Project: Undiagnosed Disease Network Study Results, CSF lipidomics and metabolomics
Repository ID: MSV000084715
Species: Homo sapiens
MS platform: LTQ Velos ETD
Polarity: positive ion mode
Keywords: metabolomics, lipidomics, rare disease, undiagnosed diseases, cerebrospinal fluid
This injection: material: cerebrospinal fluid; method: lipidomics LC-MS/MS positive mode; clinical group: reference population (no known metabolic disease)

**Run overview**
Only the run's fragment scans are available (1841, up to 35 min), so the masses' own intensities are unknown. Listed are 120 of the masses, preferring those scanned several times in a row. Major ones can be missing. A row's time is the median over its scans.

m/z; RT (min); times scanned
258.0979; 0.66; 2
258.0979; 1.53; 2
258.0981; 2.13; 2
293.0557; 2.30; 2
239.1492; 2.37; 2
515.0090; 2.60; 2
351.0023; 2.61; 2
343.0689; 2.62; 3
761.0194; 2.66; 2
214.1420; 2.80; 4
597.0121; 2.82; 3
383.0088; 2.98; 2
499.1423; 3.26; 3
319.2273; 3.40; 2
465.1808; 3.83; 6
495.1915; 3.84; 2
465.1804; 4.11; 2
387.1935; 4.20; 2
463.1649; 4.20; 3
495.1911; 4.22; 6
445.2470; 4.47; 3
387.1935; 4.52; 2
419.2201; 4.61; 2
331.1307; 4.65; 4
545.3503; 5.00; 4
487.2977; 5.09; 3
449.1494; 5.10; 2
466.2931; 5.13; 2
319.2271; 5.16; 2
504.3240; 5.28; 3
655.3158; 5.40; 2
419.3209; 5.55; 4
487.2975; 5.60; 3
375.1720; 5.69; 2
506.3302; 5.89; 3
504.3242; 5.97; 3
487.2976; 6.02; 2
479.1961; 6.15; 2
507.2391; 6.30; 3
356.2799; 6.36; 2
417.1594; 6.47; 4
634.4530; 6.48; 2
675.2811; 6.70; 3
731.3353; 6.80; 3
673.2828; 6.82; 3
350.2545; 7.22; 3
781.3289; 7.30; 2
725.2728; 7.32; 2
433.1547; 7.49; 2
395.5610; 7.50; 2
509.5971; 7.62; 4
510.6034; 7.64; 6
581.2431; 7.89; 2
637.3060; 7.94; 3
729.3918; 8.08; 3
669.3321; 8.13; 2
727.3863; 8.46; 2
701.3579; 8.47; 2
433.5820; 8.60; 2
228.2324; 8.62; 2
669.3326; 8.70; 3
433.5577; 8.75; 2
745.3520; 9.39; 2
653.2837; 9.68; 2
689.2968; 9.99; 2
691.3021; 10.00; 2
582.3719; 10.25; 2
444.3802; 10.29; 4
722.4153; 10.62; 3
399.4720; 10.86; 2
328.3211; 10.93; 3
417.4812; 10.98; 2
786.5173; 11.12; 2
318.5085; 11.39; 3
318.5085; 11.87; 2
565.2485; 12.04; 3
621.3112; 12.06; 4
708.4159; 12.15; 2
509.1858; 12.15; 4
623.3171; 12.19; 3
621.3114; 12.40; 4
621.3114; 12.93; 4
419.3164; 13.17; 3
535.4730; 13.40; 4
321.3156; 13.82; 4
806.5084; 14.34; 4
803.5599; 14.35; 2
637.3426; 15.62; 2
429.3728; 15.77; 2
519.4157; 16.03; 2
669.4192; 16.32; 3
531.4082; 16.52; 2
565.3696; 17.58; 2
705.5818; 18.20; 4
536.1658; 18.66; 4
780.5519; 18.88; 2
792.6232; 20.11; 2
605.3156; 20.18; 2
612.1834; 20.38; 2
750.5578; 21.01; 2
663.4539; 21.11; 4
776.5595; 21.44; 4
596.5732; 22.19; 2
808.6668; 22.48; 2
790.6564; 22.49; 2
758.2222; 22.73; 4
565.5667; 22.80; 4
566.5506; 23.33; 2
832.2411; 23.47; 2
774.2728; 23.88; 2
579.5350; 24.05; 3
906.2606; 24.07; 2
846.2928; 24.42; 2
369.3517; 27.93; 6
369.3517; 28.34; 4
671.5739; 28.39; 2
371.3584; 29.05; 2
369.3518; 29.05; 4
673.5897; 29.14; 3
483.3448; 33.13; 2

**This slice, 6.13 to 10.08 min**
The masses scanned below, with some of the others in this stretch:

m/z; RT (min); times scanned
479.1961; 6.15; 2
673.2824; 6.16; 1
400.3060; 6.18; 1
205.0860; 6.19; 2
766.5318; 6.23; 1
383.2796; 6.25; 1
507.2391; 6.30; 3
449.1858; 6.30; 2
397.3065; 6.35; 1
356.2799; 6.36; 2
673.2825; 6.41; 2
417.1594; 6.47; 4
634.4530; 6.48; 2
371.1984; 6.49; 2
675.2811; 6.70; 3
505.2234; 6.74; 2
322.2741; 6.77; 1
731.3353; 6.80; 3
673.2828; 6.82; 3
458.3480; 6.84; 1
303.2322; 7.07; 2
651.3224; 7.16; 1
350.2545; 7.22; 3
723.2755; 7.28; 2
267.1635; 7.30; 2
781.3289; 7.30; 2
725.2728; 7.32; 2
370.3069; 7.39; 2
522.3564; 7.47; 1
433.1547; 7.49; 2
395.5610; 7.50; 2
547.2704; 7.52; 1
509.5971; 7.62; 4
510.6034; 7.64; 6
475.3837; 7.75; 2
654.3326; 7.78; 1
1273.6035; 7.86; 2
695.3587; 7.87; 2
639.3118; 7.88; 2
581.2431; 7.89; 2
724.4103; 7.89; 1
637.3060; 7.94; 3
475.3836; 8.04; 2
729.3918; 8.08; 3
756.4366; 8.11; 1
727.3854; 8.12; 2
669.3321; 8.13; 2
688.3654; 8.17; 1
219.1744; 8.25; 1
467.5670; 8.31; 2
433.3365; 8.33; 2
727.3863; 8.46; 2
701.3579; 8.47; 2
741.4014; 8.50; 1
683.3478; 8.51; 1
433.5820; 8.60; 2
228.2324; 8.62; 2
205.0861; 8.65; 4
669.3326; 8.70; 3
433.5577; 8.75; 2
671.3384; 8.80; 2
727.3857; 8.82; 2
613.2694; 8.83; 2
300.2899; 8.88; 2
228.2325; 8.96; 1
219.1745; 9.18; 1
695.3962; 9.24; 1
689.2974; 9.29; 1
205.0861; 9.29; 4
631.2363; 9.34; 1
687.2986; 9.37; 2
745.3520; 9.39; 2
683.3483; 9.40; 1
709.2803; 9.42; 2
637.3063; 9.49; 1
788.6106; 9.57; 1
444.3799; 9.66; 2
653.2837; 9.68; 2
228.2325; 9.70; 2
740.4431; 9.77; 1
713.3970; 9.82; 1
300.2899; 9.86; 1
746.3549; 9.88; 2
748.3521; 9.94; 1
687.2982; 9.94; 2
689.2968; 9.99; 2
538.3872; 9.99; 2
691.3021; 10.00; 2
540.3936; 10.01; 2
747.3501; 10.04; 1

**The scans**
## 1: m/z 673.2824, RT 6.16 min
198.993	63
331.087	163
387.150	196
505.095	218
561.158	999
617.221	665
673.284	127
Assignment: Neutral losses: C4H8 to 617.221. Tentative formulas, best first: C28H50O16P+ 0.20. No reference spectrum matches.

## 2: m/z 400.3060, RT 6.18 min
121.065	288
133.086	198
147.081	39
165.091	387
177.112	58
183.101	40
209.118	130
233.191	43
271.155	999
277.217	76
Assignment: Ion formula C22H42NO5+; adduct and structure open.
Assigned peaks: 121.065: C8H9O+ | 165.091: C10H13O2+ | 209.118: C12H17O3+ | 271.155: C14H23O5+

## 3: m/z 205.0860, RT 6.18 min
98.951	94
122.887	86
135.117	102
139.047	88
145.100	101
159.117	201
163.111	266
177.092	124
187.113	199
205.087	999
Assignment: Best ion formula, uncertain: C12H13O3+. A better scan would help confirm this.

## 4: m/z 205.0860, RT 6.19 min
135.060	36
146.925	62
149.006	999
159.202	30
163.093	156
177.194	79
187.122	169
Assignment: Best ion formula, uncertain: C12H13O3+. A better scan would help confirm this. Much of the strong signal is not assigned to this ion.

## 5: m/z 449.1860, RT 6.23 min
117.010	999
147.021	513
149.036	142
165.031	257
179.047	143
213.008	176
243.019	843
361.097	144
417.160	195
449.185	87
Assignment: Best ion formula, uncertain: C20H35O7P2+.
Assigned peaks: 147.021: C5H8O3P+ | 149.036: C5H10O3P+ | 165.031: C5H10O4P+ | 179.047: C6H12O4P+ | 361.097: C15H23O6P2+ (loss of C5H12O) | 417.160: C19H31O6P2+ (loss of CH4O) | 449.185: C20H35O7P2+ (precursor)

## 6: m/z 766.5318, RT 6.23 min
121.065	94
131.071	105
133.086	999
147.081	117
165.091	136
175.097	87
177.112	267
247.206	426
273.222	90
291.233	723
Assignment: [M+NH4]+ of C39H72O13; a weak lead is CCCCCCCCCc1ccc(OCCOCCOCCOCCOCCOCCOCCOCCOCCOCCOCCOCCO)cc1 or something close to it. Class: Phenol ethers.
Assigned peaks: 121.065: C8H9O+ | 131.071: C6H11O3+ | 133.086: C6H13O3+ | 147.081: C10H11O+ | 165.091: C10H13O2+ | 175.097: C8H15O4+ | 177.112: C8H17O4+ | 247.206: C17H27O+ | 273.222: C19H29O+ | 291.233: C19H31O2+
Possible structures for C39H72O13 [M+NH4]+ (probability): CCCCCCCCCc1ccc(OCCOCCOCCOCCOCCOCCOCCOCCOCCOCCOCCOCCO)cc1 36% | CCC(C)CCC(CC)c1ccc(OCCOCCOCCOCCOCCOCCOCCOCCOCCOCCOCCOCCO)cc1 4% | CCCCCCC(C)(C)c1ccc(OCCOCCOCCOCCOCCOCCOCCOCCOCCOCCOCCOCCO)cc1 3% | none of these 57%

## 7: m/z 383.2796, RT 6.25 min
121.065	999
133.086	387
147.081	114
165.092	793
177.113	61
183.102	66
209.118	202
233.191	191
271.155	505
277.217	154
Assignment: [M+H]+ of C22H38O5, probably Triton X-45(n=4), CC(C)(C)CC(C)(C)c1ccc(OCCOCCOCCOCCO)cc1. Class: Benzene and substituted derivatives.
Assigned peaks: 121.065: C8H9O+ | 147.081: C10H11O+ | 165.092: C10H13O2+ | 183.102: C10H15O3+ | 209.118: C12H17O3+ | 233.191: C16H25O+ (piece *CCOc1ccc(C(C)(C)CC(C)(C)C)cc1) | 271.155: C14H23O5+ (piece *c1ccc(OCCOCCOCCOCCO)cc1) | 277.217: C18H29O2+ (piece *CCOCCOc1ccc(C(C)(C)CC(C)(C)C)cc1)
Possible structures for C22H38O5 [M+H]+ (probability): Triton X-45(n=4), CC(C)(C)CC(C)(C)c1ccc(OCCOCCOCCOCCO)cc1 75% | none of these 25%

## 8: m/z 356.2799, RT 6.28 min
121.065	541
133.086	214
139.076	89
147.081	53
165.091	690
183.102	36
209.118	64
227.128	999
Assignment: [M+NH4]+ of C20H34O4; a weak lead is CC(C)(C)CC(C)(C)c1ccc(OCCOCCOCCO)cc1 or something close to it. Class: Benzene and substituted derivatives.
Assigned peaks: 121.065: C8H9O+ | 139.076: C8H11O2+ | 147.081: C10H11O+ | 165.091: C10H13O2+ | 227.128: C12H19O4+
Possible structures for C20H34O4 [M+NH4]+ (probability): CC(C)(C)CC(C)(C)c1ccc(OCCOCCOCCO)cc1 41% | CCCCCC(C)(C)c1ccc(OCCOCCOCCO)cc1 6% | none of these 53%

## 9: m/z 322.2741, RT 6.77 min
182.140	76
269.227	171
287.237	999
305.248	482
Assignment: Likely formula C20H32O2 ([M+NH4]+, ion C20H36NO2+).
Assigned peaks: 269.227: C20H29+ (loss of 2 H2O + NH3) | 287.237: C20H31O+ (loss of H2O + NH3) | 305.248: C20H33O2+ (loss of NH3)

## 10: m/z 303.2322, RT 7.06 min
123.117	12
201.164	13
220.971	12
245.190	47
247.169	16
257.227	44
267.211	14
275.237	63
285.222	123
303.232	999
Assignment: Best ion formula, uncertain: C20H31O2+.
Assigned peaks: 123.117: C9H15+ | 201.164: C15H21+ | 245.190: C17H25O+ (loss of C3H6O) | 247.169: C16H23O2+ (loss of C4H8) | 257.227: C19H29+ (loss of CH2O2) | 267.211: C20H27+ (loss of 2 H2O) | 275.237: C19H31O+ (loss of CO) | 285.222: C20H29O+ (loss of H2O) | 303.232: C20H31O2+ (precursor)

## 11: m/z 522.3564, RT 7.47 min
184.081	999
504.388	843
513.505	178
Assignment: Ion formula C26H53NO7P+; adduct and structure open. A better scan would help confirm this. Much of the strong signal is not assigned to this ion.

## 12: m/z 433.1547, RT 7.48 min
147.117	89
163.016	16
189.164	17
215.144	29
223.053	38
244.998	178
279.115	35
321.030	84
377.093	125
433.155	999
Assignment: Neutral losses: C4H8 to 377.093. By mass alone: 147.117 C11H15+. Tentative formulas, best first: C20H25N4O5S+ 0.23. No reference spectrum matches.

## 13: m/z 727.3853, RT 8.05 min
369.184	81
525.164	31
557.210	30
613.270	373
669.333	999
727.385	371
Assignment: No confident formula. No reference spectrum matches.

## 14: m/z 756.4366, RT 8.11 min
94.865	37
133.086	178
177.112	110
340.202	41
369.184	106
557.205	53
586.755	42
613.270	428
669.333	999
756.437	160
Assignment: Tentative formulas, best first: C35H66NO16+ 0.23. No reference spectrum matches.

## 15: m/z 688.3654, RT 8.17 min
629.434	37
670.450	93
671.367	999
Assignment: Tentative formulas, best first: C35H55NNaO11+ 0.11. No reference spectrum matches.

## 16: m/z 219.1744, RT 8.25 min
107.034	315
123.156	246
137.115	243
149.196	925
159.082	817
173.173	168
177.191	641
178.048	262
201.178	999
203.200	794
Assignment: Best ion formula, uncertain: C15H23O+. A better scan would help confirm this. Much of the strong signal is not assigned to this ion.

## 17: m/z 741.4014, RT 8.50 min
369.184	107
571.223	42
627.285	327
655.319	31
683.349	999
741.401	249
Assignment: Tentative formulas, best first: C33H61N2O16+ 0.09. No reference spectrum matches.

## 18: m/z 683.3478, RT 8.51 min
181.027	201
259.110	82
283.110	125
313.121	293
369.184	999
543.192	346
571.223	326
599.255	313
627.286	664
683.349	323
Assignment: Best ion formula, uncertain: C35H57O9P2+. Another ion of the same compound would help confirm this.
Assigned peaks: 181.027: C5H10O5P+ | 543.192: C25H37O9P2+ | 571.223: C27H41O9P2+ | 599.255: C29H45O9P2+ (loss of C6H12) | 627.286: C31H49O9P2+ (loss of C4H8) | 683.349: C35H57O9P2+ (precursor)

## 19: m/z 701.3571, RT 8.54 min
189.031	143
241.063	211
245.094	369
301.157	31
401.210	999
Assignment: Best ion formula, uncertain: C35H59O10P2+.
Assigned peaks: 189.031: C7H10O4P+ | 401.210: C20H34O6P+

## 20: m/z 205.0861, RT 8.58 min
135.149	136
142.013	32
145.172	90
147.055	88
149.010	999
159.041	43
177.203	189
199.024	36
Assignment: Best ion formula, uncertain: C12H13O3+. A better scan would help confirm this. Much of the strong signal is not assigned to this ion.

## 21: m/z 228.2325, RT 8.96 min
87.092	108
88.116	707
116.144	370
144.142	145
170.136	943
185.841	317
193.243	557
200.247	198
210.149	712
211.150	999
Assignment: Best ion formula, uncertain: C14H30NO+. A better scan would help confirm this.

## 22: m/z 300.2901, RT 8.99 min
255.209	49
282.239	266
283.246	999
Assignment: Best ion formula, uncertain: C18H38NO2+.

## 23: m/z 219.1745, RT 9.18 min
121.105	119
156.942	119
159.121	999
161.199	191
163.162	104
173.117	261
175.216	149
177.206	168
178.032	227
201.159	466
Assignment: Best ion formula, uncertain: C15H23O+. A better scan would help confirm this. Much of the strong signal is not assigned to this ion.

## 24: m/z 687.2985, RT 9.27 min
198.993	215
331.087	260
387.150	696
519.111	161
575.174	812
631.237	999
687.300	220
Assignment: Neutral losses: C4H8 to 631.237. Tentative formulas, best first: C29H52O16P+ 0.18. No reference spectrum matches.

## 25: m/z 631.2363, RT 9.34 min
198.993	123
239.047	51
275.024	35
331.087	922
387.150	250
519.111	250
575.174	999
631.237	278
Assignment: Neutral losses: C4H8 to 575.174. Tentative formulas, best first: C27H44KO14+ 0.23; C36H41O6P2+ 0.18. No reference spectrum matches.

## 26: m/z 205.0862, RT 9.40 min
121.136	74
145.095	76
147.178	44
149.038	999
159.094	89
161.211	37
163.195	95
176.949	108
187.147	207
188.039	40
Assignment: Ion formula C12H13O3+; adduct and structure open. A better scan would help confirm this.

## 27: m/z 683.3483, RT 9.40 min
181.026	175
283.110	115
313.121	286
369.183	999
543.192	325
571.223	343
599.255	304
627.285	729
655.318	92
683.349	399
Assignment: Best ion formula, uncertain: C35H57O9P2+. Another ion of the same compound would help confirm this.
Assigned peaks: 181.026: C5H10O5P+ | 543.192: C25H37O9P2+ | 571.223: C27H41O9P2+ | 599.255: C29H45O9P2+ (loss of C6H12) | 627.285: C31H49O9P2+ (loss of C4H8) | 655.318: C33H53O9P2+ (loss of C2H4) | 683.349: C35H57O9P2+ (precursor)

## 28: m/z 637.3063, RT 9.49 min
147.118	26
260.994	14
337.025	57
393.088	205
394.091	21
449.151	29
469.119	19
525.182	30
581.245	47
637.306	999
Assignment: Neutral losses: C4H8 to 581.245. By mass alone: 147.118 C11H15+. No confident formula. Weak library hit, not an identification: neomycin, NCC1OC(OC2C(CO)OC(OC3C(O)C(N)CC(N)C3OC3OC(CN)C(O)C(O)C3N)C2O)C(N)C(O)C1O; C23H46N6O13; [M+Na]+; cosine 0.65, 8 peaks.

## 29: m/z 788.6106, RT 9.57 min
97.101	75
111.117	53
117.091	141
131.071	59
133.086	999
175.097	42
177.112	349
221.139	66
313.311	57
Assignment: [M+NH4]+ of C40H82O13; a weak lead is CCCCCCCCCCCCCCCCOCCOCCOCCOCCOCCOCCOCCOCCOCCOCCOCCOCCO or something close to it. Class: Organooxygen compounds.
Assigned peaks: 97.101: C7H13+ | 111.117: C8H15+ | 117.091: C6H13O2+ | 131.071: C6H11O3+ | 133.086: C6H13O3+ | 175.097: C8H15O4+ | 177.112: C8H17O4+ | 221.139: C10H21O5+ | 313.311: C20H41O2+

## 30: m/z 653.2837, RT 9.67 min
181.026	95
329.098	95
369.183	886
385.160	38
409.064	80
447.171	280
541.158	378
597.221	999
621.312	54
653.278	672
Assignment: Neutral losses: C4H8 to 597.221. Tentative formulas, best first: C36H42N2NaO8+ 0.13. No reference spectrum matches.

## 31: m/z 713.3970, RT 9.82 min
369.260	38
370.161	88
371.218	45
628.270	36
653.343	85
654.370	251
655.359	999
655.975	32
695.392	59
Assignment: Tentative formulas, best first: C34H57N4O12+ 0.21. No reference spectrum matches.

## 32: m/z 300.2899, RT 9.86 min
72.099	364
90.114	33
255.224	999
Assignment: Ion formula C18H38NO2+; adduct and structure open. Much of the strong signal is not assigned to this ion.

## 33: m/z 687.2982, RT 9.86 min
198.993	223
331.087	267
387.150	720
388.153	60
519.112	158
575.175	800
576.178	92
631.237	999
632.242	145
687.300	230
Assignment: Neutral losses: C4H8 to 631.237. Tentative formulas, best first: C29H52O16P+ 0.14. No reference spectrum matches.

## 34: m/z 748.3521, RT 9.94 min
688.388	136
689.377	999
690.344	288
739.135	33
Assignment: Tentative formulas, best first: C33H59NNaO14S+ 0.13. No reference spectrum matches.

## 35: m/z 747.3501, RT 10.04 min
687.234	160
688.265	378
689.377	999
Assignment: Tentative formulas, best first: C34H60KO15+ 0.08. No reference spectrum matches.

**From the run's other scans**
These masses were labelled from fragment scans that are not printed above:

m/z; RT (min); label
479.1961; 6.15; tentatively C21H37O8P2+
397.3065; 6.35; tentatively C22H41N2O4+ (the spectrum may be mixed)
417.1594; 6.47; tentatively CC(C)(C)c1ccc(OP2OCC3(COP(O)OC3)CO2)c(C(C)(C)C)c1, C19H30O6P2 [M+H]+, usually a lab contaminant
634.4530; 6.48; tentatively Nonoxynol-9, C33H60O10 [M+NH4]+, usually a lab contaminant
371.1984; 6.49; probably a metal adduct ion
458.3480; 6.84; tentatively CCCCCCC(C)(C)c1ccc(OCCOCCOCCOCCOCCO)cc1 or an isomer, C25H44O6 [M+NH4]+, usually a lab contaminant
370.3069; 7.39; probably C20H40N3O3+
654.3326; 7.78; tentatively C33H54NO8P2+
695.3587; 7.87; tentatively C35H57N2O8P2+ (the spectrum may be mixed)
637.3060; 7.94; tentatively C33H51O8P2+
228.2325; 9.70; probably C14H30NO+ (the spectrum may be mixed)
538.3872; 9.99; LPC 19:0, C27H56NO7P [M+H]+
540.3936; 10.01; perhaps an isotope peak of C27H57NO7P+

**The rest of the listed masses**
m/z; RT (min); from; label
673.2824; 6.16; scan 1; no label
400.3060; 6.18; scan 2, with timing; probably [M+NH4]+ of the molecule that gives 383.2796 (likely Triton X-45(n=4)), usually a lab contaminant
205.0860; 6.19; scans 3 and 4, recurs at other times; tentatively C12H13O3+ (perhaps background, or a peak's tail)
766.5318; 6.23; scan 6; tentatively CCCCCCCCCc1ccc(OCCOCCOCCOCCOCCOCCOCCOCCOCCOCCOCCOCCO)cc1 or an isomer, C39H72O13 [M+NH4]+, usually a lab contaminant
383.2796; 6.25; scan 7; likely Triton X-45(n=4), C22H38O5 [M+H]+, usually a lab contaminant
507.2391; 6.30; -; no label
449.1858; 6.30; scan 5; tentatively C20H35O7P2+
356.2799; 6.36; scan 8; tentatively CC(C)(C)CC(C)(C)c1ccc(OCCOCCOCCO)cc1 or an isomer, C20H34O4 [M+NH4]+, usually a lab contaminant
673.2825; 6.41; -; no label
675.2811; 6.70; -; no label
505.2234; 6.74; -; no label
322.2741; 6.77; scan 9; probably C20H32O2 [M+NH4]+
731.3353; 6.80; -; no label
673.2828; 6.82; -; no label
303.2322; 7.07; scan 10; tentatively C20H31O2+
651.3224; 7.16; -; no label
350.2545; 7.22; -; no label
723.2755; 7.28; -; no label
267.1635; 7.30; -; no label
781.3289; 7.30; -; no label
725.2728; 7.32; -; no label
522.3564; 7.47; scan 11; probably C26H53NO7P+ (the spectrum may be mixed)
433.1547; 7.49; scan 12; no label
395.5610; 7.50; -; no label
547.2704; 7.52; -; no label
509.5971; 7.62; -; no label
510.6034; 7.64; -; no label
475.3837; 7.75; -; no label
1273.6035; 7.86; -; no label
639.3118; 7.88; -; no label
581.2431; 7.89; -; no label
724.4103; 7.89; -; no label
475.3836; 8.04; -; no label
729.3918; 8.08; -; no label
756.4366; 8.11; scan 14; no label
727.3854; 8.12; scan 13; no label
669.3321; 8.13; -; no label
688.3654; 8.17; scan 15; no label
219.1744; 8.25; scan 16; tentatively C15H23O+ (the spectrum may be mixed)
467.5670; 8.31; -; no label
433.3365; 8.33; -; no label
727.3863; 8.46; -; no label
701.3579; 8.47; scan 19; tentatively C35H59O10P2+
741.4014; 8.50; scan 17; no label
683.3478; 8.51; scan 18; tentatively C35H57O9P2+
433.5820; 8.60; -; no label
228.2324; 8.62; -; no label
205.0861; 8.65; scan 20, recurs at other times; tentatively C12H13O3+ (the spectrum may be mixed) (perhaps background, or a peak's tail)
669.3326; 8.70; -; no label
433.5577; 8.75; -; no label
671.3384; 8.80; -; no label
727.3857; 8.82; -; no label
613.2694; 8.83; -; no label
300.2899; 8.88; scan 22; tentatively C18H38NO2+
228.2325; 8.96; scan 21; tentatively C14H30NO+
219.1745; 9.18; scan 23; tentatively C15H23O+ (the spectrum may be mixed)
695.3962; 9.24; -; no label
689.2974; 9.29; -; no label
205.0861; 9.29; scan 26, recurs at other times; probably C12H13O3+ (perhaps background, or a peak's tail)
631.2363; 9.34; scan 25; no label
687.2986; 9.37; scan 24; no label
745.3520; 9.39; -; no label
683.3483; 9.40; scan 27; tentatively C35H57O9P2+
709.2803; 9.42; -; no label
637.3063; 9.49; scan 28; no label
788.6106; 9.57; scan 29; tentatively CCCCCCCCCCCCCCCCOCCOCCOCCOCCOCCOCCOCCOCCOCCOCCOCCOCCO or an isomer, C40H82O13 [M+NH4]+, usually a lab contaminant
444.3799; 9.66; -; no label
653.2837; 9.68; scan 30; no label
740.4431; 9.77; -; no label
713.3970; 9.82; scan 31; no label
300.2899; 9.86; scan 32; probably C18H38NO2+ (the spectrum may be mixed)
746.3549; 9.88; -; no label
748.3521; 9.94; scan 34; no label
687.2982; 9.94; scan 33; no label
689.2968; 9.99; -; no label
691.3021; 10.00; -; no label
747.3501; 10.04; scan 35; no label

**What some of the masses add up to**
- At 6.25 min, 2 masses probably come from one molecule, likely Triton X-45(n=4) (C22H38O5), usually a lab contaminant: 383.2796 [M+H]+ and 400.3060 [M+NH4]+.